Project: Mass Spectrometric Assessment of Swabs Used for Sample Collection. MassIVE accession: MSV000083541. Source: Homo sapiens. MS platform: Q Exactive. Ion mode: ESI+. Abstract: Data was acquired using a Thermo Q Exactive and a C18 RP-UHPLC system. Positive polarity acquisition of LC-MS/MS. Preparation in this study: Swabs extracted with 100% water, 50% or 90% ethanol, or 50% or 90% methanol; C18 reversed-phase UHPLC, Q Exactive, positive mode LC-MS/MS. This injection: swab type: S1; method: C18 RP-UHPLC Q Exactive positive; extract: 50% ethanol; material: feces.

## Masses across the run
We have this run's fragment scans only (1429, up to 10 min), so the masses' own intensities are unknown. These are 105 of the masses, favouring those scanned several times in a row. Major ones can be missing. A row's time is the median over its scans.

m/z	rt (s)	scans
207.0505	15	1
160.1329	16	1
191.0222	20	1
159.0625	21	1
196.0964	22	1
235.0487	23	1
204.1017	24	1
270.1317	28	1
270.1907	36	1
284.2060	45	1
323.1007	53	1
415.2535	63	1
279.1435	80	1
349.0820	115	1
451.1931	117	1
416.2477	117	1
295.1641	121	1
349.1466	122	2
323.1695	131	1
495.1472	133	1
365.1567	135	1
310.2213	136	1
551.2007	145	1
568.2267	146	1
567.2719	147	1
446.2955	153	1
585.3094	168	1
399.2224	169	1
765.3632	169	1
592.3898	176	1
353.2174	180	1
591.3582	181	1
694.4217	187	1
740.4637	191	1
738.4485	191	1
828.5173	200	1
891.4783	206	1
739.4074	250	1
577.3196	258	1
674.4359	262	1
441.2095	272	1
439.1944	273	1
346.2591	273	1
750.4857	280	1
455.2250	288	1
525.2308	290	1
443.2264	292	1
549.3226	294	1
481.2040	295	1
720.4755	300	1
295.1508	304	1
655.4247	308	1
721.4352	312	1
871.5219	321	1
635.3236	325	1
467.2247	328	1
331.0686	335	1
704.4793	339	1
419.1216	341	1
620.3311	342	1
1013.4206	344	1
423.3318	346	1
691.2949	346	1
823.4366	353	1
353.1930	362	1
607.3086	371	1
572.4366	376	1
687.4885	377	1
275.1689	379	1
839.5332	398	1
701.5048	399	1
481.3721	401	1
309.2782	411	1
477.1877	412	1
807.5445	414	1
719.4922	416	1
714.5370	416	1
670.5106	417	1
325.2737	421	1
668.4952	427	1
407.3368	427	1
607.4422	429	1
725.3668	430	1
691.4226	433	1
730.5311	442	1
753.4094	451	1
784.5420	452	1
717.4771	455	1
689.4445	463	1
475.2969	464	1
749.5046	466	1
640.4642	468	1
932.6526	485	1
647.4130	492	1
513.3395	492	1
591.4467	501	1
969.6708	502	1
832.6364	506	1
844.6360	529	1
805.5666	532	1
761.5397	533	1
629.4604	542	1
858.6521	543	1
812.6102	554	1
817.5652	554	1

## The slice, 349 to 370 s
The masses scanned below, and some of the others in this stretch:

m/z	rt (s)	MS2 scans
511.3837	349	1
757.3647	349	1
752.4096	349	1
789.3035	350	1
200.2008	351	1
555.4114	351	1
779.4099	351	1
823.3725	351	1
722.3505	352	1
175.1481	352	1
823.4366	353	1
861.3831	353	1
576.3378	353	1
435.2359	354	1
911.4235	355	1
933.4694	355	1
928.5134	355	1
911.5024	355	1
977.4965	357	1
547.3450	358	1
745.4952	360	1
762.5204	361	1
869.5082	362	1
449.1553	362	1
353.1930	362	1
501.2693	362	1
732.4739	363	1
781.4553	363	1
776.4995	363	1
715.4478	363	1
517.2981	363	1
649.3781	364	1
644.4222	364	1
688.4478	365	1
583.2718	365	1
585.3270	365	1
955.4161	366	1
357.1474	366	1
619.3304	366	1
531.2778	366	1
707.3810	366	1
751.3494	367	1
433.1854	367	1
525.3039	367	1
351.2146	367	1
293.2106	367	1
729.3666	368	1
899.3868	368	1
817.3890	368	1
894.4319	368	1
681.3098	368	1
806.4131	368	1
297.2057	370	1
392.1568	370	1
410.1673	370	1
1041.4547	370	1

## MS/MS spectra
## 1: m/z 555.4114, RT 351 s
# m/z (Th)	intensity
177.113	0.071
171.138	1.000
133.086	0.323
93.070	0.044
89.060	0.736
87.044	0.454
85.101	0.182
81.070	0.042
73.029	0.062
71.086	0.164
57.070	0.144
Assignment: Tentative composition C28H59O10+.
Peak assignments:
57.070 C4H9+
71.086 C5H11+
73.029 C3H5O2+
81.070 C6H9+
85.101 C6H13+
87.044 C4H7O2+
89.060 C4H9O2+
93.070 C7H9+
171.138 C10H19O2+

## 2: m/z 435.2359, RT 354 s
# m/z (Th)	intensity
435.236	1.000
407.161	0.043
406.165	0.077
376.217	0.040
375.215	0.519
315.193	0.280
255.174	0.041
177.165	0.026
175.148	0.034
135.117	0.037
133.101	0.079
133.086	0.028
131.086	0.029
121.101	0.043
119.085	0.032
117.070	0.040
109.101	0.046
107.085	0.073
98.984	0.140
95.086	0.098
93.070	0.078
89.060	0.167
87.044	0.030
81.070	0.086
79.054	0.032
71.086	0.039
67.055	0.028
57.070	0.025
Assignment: Tentative composition C22H36NaO7+.
Peak assignments:
57.070 C4H9+
67.055 C5H7+
71.086 C5H11+
79.054 C6H7+
81.070 C6H9+
87.044 C4H7O2+
89.060 C4H9O2+
93.070 C7H9+
95.086 C7H11+
107.085 C8H11+
109.101 C8H13+
117.070 C9H9+
119.085 C9H11+
121.101 C9H13+
131.086 C10H11+
135.117 C10H15+
175.148 C13H19+
177.165 C13H21+
315.193 C18H28NaO3+
375.215 C20H32NaO5+ loss of C2H4O2
435.236 C22H36NaO7+ (precursor)

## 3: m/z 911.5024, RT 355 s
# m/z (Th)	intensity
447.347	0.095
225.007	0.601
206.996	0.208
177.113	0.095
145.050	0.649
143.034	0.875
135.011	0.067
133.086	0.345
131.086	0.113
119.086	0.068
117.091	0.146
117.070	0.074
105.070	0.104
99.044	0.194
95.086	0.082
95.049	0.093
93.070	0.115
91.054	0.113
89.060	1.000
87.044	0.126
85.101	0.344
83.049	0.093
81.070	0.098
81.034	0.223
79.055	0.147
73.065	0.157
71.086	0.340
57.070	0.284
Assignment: By mass alone: 145.050 C6H9O4+, 143.034 C6H7O4+, 131.086 C10H11+, 119.086 C9H11+, 117.091 C6H13O2+, 117.070 C9H9+, 105.070 C8H9+, 99.044 C5H7O2+, 95.086 C7H11+, 95.049 C6H7O+, 93.070 C7H9+, 91.054 C7H7+, 89.060 C4H9O2+, 87.044 C4H7O2+, 85.101 C6H13+, 83.049 C5H7O+, 81.070 C6H9+, 81.034 C5H5O+, 79.055 C6H7+, 73.065 C4H9O+, 71.086 C5H11+, 57.070 C4H9+. Possible markers: 89.060 (polyethylene glycol unit). Formula: undetermined. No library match.

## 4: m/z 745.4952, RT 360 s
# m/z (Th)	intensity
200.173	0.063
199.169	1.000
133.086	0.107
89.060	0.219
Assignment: [M+H]+ of C36H72O15; best candidate, uncertain: CCCCCCCCCC(=O)OCCOCCOCCOCCOCCOCCOCCOCCOCCOCCOCCOCCOCCO. Class: Fatty Acyls.
Structure candidates for C36H72O15 [M+H]+, most likely first:
CCCCCCCCCC(=O)OCCOCCOCCOCCOCCOCCOCCOCCOCCOCCOCCOCCOCCO, p=0.67
not listed, p=0.33
Peak assignments:
89.060 C4H9O2+
199.169 C12H23O2+

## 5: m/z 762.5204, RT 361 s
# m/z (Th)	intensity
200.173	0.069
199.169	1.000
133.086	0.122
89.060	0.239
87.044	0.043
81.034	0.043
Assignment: Appears at about the same time as scan 4, and the two masses fit one molecule, C36H72O15, as [M+H]+ there and [M+NH4]+ here. Likely CCCCCCCCCC(=O)OCCOCCOCCOCCOCCOCCOCCOCCOCCOCCOCCOCCOCCO (C36H72O15, [M+NH4]+). Class: Fatty Acyls.
Structure candidates for C36H72O15 [M+NH4]+, most likely first:
CCCCCCCCCC(=O)OCCOCCOCCOCCOCCOCCOCCOCCOCCOCCOCCOCCOCCO, p=0.71
not listed, p=0.29
Peak assignments:
81.034 C5H5O+
87.044 C4H7O2+
89.060 C4H9O2+ (*CCOCCO)
199.169 C12H23O2+ (*CCOC(=O)CCCCCCCCC)

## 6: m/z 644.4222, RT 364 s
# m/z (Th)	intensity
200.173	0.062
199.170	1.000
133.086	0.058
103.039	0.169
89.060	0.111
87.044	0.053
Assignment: Likely CCCCCCCCCC(=O)OCCOCCOCCOCCOCCOCCOCCOCCOCCOCC(=O)O (C30H58O13, [M+NH4]+). Class: Carboxylic acids and derivatives.
Structure candidates for C30H58O13 [M+NH4]+, most likely first:
CCCCCCCCCC(=O)OCCOCCOCCOCCOCCOCCOCCOCCOCCOCC(=O)O, p=0.78
not listed, p=0.22
Peak assignments:
87.044 C4H7O2+
89.060 C4H9O2+
103.039 C4H7O3+ (*CCOCC(=O)O)
199.170 C12H23O2+ (*CCOC(=O)CCCCCCCCC)

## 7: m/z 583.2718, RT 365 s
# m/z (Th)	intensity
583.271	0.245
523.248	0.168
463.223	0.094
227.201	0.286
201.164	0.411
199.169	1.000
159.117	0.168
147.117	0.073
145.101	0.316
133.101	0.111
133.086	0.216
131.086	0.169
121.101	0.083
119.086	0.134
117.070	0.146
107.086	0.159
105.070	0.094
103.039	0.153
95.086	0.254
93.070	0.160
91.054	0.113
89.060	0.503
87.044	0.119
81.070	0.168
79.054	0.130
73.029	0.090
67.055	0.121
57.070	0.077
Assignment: By mass alone: 159.117 C12H15+, 147.117 C11H15+, 145.101 C11H13+, 131.086 C10H11+, 121.101 C9H13+, 119.086 C9H11+, 117.070 C9H9+, 107.086 C8H11+, 105.070 C8H9+, 103.039 C4H7O3+, 95.086 C7H11+, 93.070 C7H9+, 91.054 C7H7+, 89.060 C4H9O2+, 87.044 C4H7O2+, 81.070 C6H9+, 79.054 C6H7+, 73.029 C3H5O2+, 67.055 C5H7+, 57.070 C4H9+. Possible markers: 89.060 (polyethylene glycol unit). Ranked ion formulas (unconfirmed): C27H44NaO12+, score 0.13; C29H43O12+, score 0.08. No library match.

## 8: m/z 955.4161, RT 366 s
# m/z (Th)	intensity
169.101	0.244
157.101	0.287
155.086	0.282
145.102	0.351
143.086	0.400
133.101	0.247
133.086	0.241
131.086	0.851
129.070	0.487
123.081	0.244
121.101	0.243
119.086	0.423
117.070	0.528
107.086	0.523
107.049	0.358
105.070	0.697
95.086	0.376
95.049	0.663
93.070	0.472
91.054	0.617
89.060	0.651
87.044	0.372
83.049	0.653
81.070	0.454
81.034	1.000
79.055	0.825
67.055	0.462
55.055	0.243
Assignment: By mass alone: 169.101 C13H13+, 157.101 C12H13+, 155.086 C12H11+, 145.102 C11H13+, 143.086 C11H11+, 131.086 C10H11+, 129.070 C10H9+, 123.081 C8H11O+, 121.101 C9H13+, 119.086 C9H11+, 117.070 C9H9+, 107.086 C8H11+, 107.049 C7H7O+, 105.070 C8H9+, 95.086 C7H11+, 95.049 C6H7O+, 93.070 C7H9+, 91.054 C7H7+, 89.060 C4H9O2+, 87.044 C4H7O2+, 83.049 C5H7O+, 81.070 C6H9+, 81.034 C5H5O+, 79.055 C6H7+, 67.055 C5H7+, 55.055 C4H7+. Possible markers: 91.054 (benzyl or tropylium), 89.060 (polyethylene glycol unit). Formula: undetermined. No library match.

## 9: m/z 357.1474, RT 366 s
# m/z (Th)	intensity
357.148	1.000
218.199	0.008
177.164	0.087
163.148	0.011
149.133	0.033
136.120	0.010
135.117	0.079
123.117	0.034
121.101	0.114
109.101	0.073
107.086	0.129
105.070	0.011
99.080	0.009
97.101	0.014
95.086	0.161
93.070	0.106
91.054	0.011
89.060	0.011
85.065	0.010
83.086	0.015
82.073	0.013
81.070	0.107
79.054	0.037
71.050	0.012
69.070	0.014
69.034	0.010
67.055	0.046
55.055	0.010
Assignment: Ranked ion formulas (unconfirmed): C24H21O3+, score 0.50. If C24H21O3+: fragment formulas: 121.101 C9H13+, 109.101 C8H13+, 107.086 C8H11+, 105.070 C8H9+, 99.080 C6H11O+, 95.086 C7H11+, 93.070 C7H9+, 91.054 C7H7+, 85.065 C5H9O+, 83.086 C6H11+, 81.070 C6H9+, 79.054 C6H7+, 71.050 C4H7O+, 69.070 C5H9+, 69.034 C4H5O+, 67.055 C5H7+, 55.055 C4H7+. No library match.

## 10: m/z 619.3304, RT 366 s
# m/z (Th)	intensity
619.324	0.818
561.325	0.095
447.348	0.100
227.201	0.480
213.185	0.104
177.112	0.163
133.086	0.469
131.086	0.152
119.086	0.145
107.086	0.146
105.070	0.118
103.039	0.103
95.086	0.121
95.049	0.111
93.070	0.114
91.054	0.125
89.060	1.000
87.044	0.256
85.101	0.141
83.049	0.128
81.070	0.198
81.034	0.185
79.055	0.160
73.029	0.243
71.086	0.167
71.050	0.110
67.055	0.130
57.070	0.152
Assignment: By mass alone: 131.086 C10H11+, 119.086 C9H11+, 107.086 C8H11+, 105.070 C8H9+, 103.039 C4H7O3+, 95.086 C7H11+, 95.049 C6H7O+, 93.070 C7H9+, 91.054 C7H7+, 89.060 C4H9O2+, 87.044 C4H7O2+, 85.101 C6H13+, 83.049 C5H7O+, 81.070 C6H9+, 81.034 C5H5O+, 79.055 C6H7+, 73.029 C3H5O2+, 71.086 C5H11+, 71.050 C4H7O+, 67.055 C5H7+, 57.070 C4H9+. Possible markers: 89.060 (polyethylene glycol unit). Ranked ion formulas (unconfirmed): C30H51O13+, score 0.36. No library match.

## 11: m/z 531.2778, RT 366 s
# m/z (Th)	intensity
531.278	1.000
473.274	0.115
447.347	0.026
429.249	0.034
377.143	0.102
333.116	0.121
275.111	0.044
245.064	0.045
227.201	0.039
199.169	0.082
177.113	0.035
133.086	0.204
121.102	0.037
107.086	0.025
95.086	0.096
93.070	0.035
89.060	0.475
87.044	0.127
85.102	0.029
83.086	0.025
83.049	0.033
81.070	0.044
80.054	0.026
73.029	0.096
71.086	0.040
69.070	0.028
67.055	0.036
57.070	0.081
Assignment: Tentative composition C24H44NaO11+.
Peak assignments:
57.070 C4H9+
67.055 C5H7+
69.070 C5H9+
71.086 C5H11+
73.029 C3H5O2+
81.070 C6H9+
83.049 C5H7O+
83.086 C6H11+
85.102 C6H13+
87.044 C4H7O2+
89.060 C4H9O2+
93.070 C7H9+
95.086 C7H11+
107.086 C8H11+
121.102 C9H13+
199.169 C12H23O2+
227.201 C14H27O2+
245.064 C8H14NaO7+
275.111 C10H20NaO7+
333.116 C12H22NaO9+
377.143 C14H26NaO10+
429.249 C22H37O8+
531.278 C24H44NaO11+ (precursor)

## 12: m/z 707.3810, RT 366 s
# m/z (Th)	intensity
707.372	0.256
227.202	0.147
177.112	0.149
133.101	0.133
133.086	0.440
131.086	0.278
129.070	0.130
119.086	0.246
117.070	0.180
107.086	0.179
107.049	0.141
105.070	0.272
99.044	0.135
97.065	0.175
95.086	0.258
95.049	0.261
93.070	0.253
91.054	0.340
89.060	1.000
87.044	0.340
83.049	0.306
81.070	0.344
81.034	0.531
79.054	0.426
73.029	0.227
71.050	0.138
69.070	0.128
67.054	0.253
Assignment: By mass alone: 131.086 C10H11+, 129.070 C10H9+, 119.086 C9H11+, 117.070 C9H9+, 107.086 C8H11+, 107.049 C7H7O+, 105.070 C8H9+, 99.044 C5H7O2+, 97.065 C6H9O+, 95.086 C7H11+, 95.049 C6H7O+, 93.070 C7H9+, 91.054 C7H7+, 89.060 C4H9O2+, 87.044 C4H7O2+, 83.049 C5H7O+, 81.070 C6H9+, 81.034 C5H5O+, 79.054 C6H7+, 73.029 C3H5O2+, 71.050 C4H7O+, 69.070 C5H9+, 67.054 C5H7+. Possible markers: 91.054 (benzyl or tropylium), 89.060 (polyethylene glycol unit). Ranked ion formulas (unconfirmed): C41H55O10+, score 0.11; C34H59O15+, score 0.10; C29H59N2O17+, score 0.09. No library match.

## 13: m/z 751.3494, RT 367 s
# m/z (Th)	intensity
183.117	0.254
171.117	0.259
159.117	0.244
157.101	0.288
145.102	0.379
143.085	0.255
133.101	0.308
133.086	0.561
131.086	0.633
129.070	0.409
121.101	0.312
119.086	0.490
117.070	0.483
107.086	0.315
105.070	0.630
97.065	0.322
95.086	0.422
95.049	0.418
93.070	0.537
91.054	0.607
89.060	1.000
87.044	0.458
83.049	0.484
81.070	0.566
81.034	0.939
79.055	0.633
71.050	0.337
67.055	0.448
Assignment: By mass alone: 171.117 C13H15+, 159.117 C12H15+, 157.101 C12H13+, 145.102 C11H13+, 143.085 C11H11+, 131.086 C10H11+, 129.070 C10H9+, 121.101 C9H13+, 119.086 C9H11+, 117.070 C9H9+, 107.086 C8H11+, 105.070 C8H9+, 97.065 C6H9O+, 95.086 C7H11+, 95.049 C6H7O+, 93.070 C7H9+, 91.054 C7H7+, 89.060 C4H9O2+, 87.044 C4H7O2+, 83.049 C5H7O+, 81.070 C6H9+, 81.034 C5H5O+, 79.055 C6H7+, 71.050 C4H7O+, 67.055 C5H7+. Possible markers: 91.054 (benzyl or tropylium), 89.060 (polyethylene glycol unit). Ranked ion formulas (unconfirmed): C33H55N2O17+, score 0.37. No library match.

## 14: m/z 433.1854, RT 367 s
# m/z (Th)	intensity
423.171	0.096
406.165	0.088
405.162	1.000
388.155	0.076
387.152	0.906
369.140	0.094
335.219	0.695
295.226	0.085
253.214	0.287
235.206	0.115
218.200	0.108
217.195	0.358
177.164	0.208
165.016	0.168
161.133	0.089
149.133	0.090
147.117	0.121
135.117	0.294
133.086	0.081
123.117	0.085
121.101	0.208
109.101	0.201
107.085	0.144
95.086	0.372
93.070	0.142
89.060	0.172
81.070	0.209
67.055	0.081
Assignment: By mass alone: 161.133 C12H17+, 149.133 C11H17+, 147.117 C11H15+, 135.117 C10H15+, 123.117 C9H15+, 121.101 C9H13+, 109.101 C8H13+, 107.085 C8H11+, 95.086 C7H11+, 93.070 C7H9+, 89.060 C4H9O2+, 81.070 C6H9+, 67.055 C5H7+. Possible markers: 89.060 (polyethylene glycol unit). Formula: undetermined. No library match.

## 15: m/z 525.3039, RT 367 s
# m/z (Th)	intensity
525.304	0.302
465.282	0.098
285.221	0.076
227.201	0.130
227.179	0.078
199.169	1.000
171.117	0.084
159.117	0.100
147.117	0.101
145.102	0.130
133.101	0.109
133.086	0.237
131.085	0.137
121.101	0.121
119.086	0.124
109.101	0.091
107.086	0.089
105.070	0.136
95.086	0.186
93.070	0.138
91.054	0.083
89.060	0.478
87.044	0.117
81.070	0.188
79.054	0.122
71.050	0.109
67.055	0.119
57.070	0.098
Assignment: By mass alone: 171.117 C13H15+, 159.117 C12H15+, 147.117 C11H15+, 145.102 C11H13+, 131.085 C10H11+, 121.101 C9H13+, 119.086 C9H11+, 109.101 C8H13+, 107.086 C8H11+, 105.070 C8H9+, 95.086 C7H11+, 93.070 C7H9+, 91.054 C7H7+, 89.060 C4H9O2+, 87.044 C4H7O2+, 81.070 C6H9+, 79.054 C6H7+, 71.050 C4H7O+, 67.055 C5H7+, 57.070 C4H9+. Possible markers: 89.060 (polyethylene glycol unit). Ranked ion formulas (unconfirmed): C28H45O9+, score 0.28. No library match.

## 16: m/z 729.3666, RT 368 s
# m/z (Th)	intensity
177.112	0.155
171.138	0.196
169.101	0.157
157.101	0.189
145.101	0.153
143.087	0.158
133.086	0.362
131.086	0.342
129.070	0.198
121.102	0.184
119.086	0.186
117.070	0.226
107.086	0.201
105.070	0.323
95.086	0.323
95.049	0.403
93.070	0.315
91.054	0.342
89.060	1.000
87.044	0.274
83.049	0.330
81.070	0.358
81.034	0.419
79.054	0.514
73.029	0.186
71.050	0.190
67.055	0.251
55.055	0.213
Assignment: By mass alone: 171.138 C10H19O2+, 169.101 C13H13+, 157.101 C12H13+, 145.101 C11H13+, 131.086 C10H11+, 129.070 C10H9+, 121.102 C9H13+, 119.086 C9H11+, 117.070 C9H9+, 107.086 C8H11+, 105.070 C8H9+, 95.086 C7H11+, 95.049 C6H7O+, 93.070 C7H9+, 91.054 C7H7+, 89.060 C4H9O2+, 87.044 C4H7O2+, 83.049 C5H7O+, 81.070 C6H9+, 81.034 C5H5O+, 79.054 C6H7+, 73.029 C3H5O2+, 71.050 C4H7O+, 67.055 C5H7+, 55.055 C4H7+. Possible markers: 91.054 (benzyl or tropylium), 89.060 (polyethylene glycol unit). Ranked ion formulas (unconfirmed): C36H57O15+, score 0.25. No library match.

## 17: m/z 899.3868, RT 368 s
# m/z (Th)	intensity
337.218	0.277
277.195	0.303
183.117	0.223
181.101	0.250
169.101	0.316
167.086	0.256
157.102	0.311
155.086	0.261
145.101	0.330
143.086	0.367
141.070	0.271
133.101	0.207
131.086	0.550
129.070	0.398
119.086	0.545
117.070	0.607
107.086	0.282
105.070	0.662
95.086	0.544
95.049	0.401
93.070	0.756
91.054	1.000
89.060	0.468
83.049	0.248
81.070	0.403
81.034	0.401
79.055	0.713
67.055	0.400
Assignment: By mass alone: 169.101 C13H13+, 157.102 C12H13+, 155.086 C12H11+, 145.101 C11H13+, 143.086 C11H11+, 141.070 C11H9+, 131.086 C10H11+, 129.070 C10H9+, 119.086 C9H11+, 117.070 C9H9+, 107.086 C8H11+, 105.070 C8H9+, 95.086 C7H11+, 95.049 C6H7O+, 93.070 C7H9+, 91.054 C7H7+, 89.060 C4H9O2+, 83.049 C5H7O+, 81.070 C6H9+, 81.034 C5H5O+, 79.055 C6H7+, 67.055 C5H7+. Possible markers: 91.054 (benzyl or tropylium), 89.060 (polyethylene glycol unit). Formula: undetermined. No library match.

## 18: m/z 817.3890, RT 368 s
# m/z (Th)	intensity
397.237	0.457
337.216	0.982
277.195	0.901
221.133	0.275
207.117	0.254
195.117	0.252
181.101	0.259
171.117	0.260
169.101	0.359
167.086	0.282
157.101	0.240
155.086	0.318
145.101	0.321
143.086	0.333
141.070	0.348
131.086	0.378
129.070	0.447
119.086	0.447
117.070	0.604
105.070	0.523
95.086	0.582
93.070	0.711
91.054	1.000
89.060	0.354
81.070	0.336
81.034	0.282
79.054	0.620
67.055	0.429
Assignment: By mass alone: 171.117 C13H15+, 169.101 C13H13+, 157.101 C12H13+, 155.086 C12H11+, 145.101 C11H13+, 143.086 C11H11+, 141.070 C11H9+, 131.086 C10H11+, 129.070 C10H9+, 119.086 C9H11+, 117.070 C9H9+, 105.070 C8H9+, 95.086 C7H11+, 93.070 C7H9+, 91.054 C7H7+, 89.060 C4H9O2+, 81.070 C6H9+, 81.034 C5H5O+, 79.054 C6H7+, 67.055 C5H7+. Possible markers: 91.054 (benzyl or tropylium), 89.060 (polyethylene glycol unit). Formula: undetermined. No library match.

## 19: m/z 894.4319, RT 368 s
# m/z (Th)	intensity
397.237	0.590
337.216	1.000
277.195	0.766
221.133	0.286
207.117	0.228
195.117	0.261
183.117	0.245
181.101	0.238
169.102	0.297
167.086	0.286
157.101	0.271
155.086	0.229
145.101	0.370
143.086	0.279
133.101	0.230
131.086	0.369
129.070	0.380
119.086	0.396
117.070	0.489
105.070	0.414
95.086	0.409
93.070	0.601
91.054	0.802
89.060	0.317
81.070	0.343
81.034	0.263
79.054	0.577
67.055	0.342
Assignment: By mass alone: 169.102 C13H13+, 157.101 C12H13+, 155.086 C12H11+, 145.101 C11H13+, 143.086 C11H11+, 131.086 C10H11+, 129.070 C10H9+, 119.086 C9H11+, 117.070 C9H9+, 105.070 C8H9+, 95.086 C7H11+, 93.070 C7H9+, 91.054 C7H7+, 89.060 C4H9O2+, 81.070 C6H9+, 81.034 C5H5O+, 79.054 C6H7+, 67.055 C5H7+. Possible markers: 91.054 (benzyl or tropylium), 89.060 (polyethylene glycol unit). Formula: undetermined. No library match.

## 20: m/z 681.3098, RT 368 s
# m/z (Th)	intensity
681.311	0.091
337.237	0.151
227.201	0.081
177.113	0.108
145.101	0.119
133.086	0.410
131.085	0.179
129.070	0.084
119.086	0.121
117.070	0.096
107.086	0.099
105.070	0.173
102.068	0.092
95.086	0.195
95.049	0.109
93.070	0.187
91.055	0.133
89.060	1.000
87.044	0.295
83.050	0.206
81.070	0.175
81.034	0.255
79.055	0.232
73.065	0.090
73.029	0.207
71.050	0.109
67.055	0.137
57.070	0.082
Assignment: Ranked ion formulas (unconfirmed): C34H49O14+, score 0.64; C27H54O17P+, score 0.11. If right, neutral C34H48O14, [M+H]+. If C34H49O14+: fragment formulas: 337.237 C20H33O4+, 227.201 C14H27O2+, 145.101 C11H13+, 131.085 C10H11+, 129.070 C10H9+, 119.086 C9H11+, 117.070 C9H9+, 107.086 C8H11+, 105.070 C8H9+, 95.086 C7H11+, 95.049 C6H7O+, 93.070 C7H9+, 91.055 C7H7+, 89.060 C4H9O2+, 87.044 C4H7O2+, 83.050 C5H7O+, 81.070 C6H9+, 81.034 C5H5O+, 79.055 C6H7+, 73.065 C4H9O+, 73.029 C3H5O2+, 71.050 C4H7O+, 67.055 C5H7+, 57.070 C4H9+. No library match.

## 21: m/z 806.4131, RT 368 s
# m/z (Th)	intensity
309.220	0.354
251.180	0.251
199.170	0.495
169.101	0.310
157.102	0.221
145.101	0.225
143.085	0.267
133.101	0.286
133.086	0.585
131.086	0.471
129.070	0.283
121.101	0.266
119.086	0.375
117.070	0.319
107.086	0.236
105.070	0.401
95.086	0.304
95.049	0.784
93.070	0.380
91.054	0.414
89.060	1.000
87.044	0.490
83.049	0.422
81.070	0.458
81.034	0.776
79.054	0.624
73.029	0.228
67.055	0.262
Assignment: By mass alone: 169.101 C13H13+, 157.102 C12H13+, 145.101 C11H13+, 143.085 C11H11+, 131.086 C10H11+, 129.070 C10H9+, 121.101 C9H13+, 119.086 C9H11+, 117.070 C9H9+, 107.086 C8H11+, 105.070 C8H9+, 95.086 C7H11+, 95.049 C6H7O+, 93.070 C7H9+, 91.054 C7H7+, 89.060 C4H9O2+, 87.044 C4H7O2+, 83.049 C5H7O+, 81.070 C6H9+, 81.034 C5H5O+, 79.054 C6H7+, 73.029 C3H5O2+, 67.055 C5H7+. Possible markers: 91.054 (benzyl or tropylium), 89.060 (polyethylene glycol unit). Formula: undetermined. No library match.

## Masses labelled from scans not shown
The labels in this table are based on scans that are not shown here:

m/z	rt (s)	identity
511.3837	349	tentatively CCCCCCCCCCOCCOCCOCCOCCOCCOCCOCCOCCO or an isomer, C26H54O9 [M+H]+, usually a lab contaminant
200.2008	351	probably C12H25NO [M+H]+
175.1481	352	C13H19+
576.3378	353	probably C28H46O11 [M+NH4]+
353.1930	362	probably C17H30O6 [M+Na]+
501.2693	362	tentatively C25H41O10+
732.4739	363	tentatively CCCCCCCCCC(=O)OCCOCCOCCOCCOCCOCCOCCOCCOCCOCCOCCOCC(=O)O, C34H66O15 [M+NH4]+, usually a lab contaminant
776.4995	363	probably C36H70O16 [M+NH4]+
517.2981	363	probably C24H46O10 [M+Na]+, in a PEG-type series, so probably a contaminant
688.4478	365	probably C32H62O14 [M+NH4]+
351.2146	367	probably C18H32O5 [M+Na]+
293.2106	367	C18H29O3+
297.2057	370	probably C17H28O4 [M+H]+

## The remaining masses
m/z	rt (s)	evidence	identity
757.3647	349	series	probably a PEG-type polymer or detergent, one of a series with steps of C2H4O
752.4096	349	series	probably a PEG-type polymer or detergent, one of a series with steps of C2H4O
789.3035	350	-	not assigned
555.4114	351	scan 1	tentatively C28H59O10+, in a PEG-type series, so probably a contaminant
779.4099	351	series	probably a PEG-type polymer or detergent, one of a series with steps of C2H4O
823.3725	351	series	probably a PEG-type polymer or detergent, one of a series with steps of C2H4O
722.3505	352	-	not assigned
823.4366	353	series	probably a PEG-type polymer or detergent, one of a series with steps of C2H4O
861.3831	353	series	probably a PEG-type polymer or detergent, one of a series with steps of C2H4O
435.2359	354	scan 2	tentatively C22H36NaO7+
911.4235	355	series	probably a PEG-type polymer or detergent, one of a series with steps of C2H4O
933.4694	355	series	probably a PEG-type polymer or detergent, one of a series with steps of C2H4O
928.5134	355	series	probably a PEG-type polymer or detergent, one of a series with steps of C2H4O
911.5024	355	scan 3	not assigned
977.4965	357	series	probably a PEG-type polymer or detergent, one of a series with steps of C2H4O
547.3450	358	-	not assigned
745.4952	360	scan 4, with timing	probably [M+H]+ of the molecule that gives 762.5204 (C36H72O15), usually a lab contaminant
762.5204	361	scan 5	likely CCCCCCCCCC(=O)OCCOCCOCCOCCOCCOCCOCCOCCOCCOCCOCCOCCOCCO, C36H72O15 [M+NH4]+, usually a lab contaminant
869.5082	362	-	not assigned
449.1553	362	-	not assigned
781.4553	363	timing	probably [M+Na]+ of the molecule that gives 776.4995 (C36H70O16)
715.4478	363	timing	probably [M+H]+ of the molecule that gives 732.4739 (C34H66O15), usually a lab contaminant
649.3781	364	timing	probably [M+Na]+ of the molecule that gives 644.4222 (C30H58O13), usually a lab contaminant
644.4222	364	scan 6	likely CCCCCCCCCC(=O)OCCOCCOCCOCCOCCOCCOCCOCCOCCOCC(=O)O, C30H58O13 [M+NH4]+, usually a lab contaminant
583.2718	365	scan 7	not assigned
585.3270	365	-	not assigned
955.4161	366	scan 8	not assigned
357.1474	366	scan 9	not assigned
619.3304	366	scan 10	not assigned
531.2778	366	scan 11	tentatively C24H44NaO11+
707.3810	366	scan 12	not assigned
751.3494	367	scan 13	not assigned
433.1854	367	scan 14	not assigned
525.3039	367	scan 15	not assigned
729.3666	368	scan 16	not assigned
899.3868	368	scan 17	not assigned
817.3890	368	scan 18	not assigned
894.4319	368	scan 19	not assigned
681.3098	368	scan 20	not assigned
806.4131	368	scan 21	not assigned
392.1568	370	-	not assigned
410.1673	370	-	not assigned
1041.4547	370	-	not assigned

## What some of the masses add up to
- At 361 s, 2 masses probably come from one molecule, likely CCCCCCCCCC(=O)OCCOCCOCCOCCOCCOCCOCCOCCOCCOCCOCCOCCOCCO (C36H72O15), usually a lab contaminant: 762.5204 [M+NH4]+ and 745.4952 [M+H]+.
- At 363 s, 2 masses probably come from one molecule, tentatively CCCCCCCCCC(=O)OCCOCCOCCOCCOCCOCCOCCOCCOCCOCCOCCOCC(=O)O (C34H66O15), usually a lab contaminant: 732.4739 [M+NH4]+ and 715.4478 [M+H]+.
- At 363 s, 2 masses probably come from one molecule, C36H70O16: 776.4995 [M+NH4]+ and 781.4553 [M+Na]+.
- At 364 s, 2 masses probably come from one molecule, likely CCCCCCCCCC(=O)OCCOCCOCCOCCOCCOCCOCCOCCOCCOCC(=O)O (C30H58O13), usually a lab contaminant: 644.4222 [M+NH4]+ and 649.3781 [M+Na]+.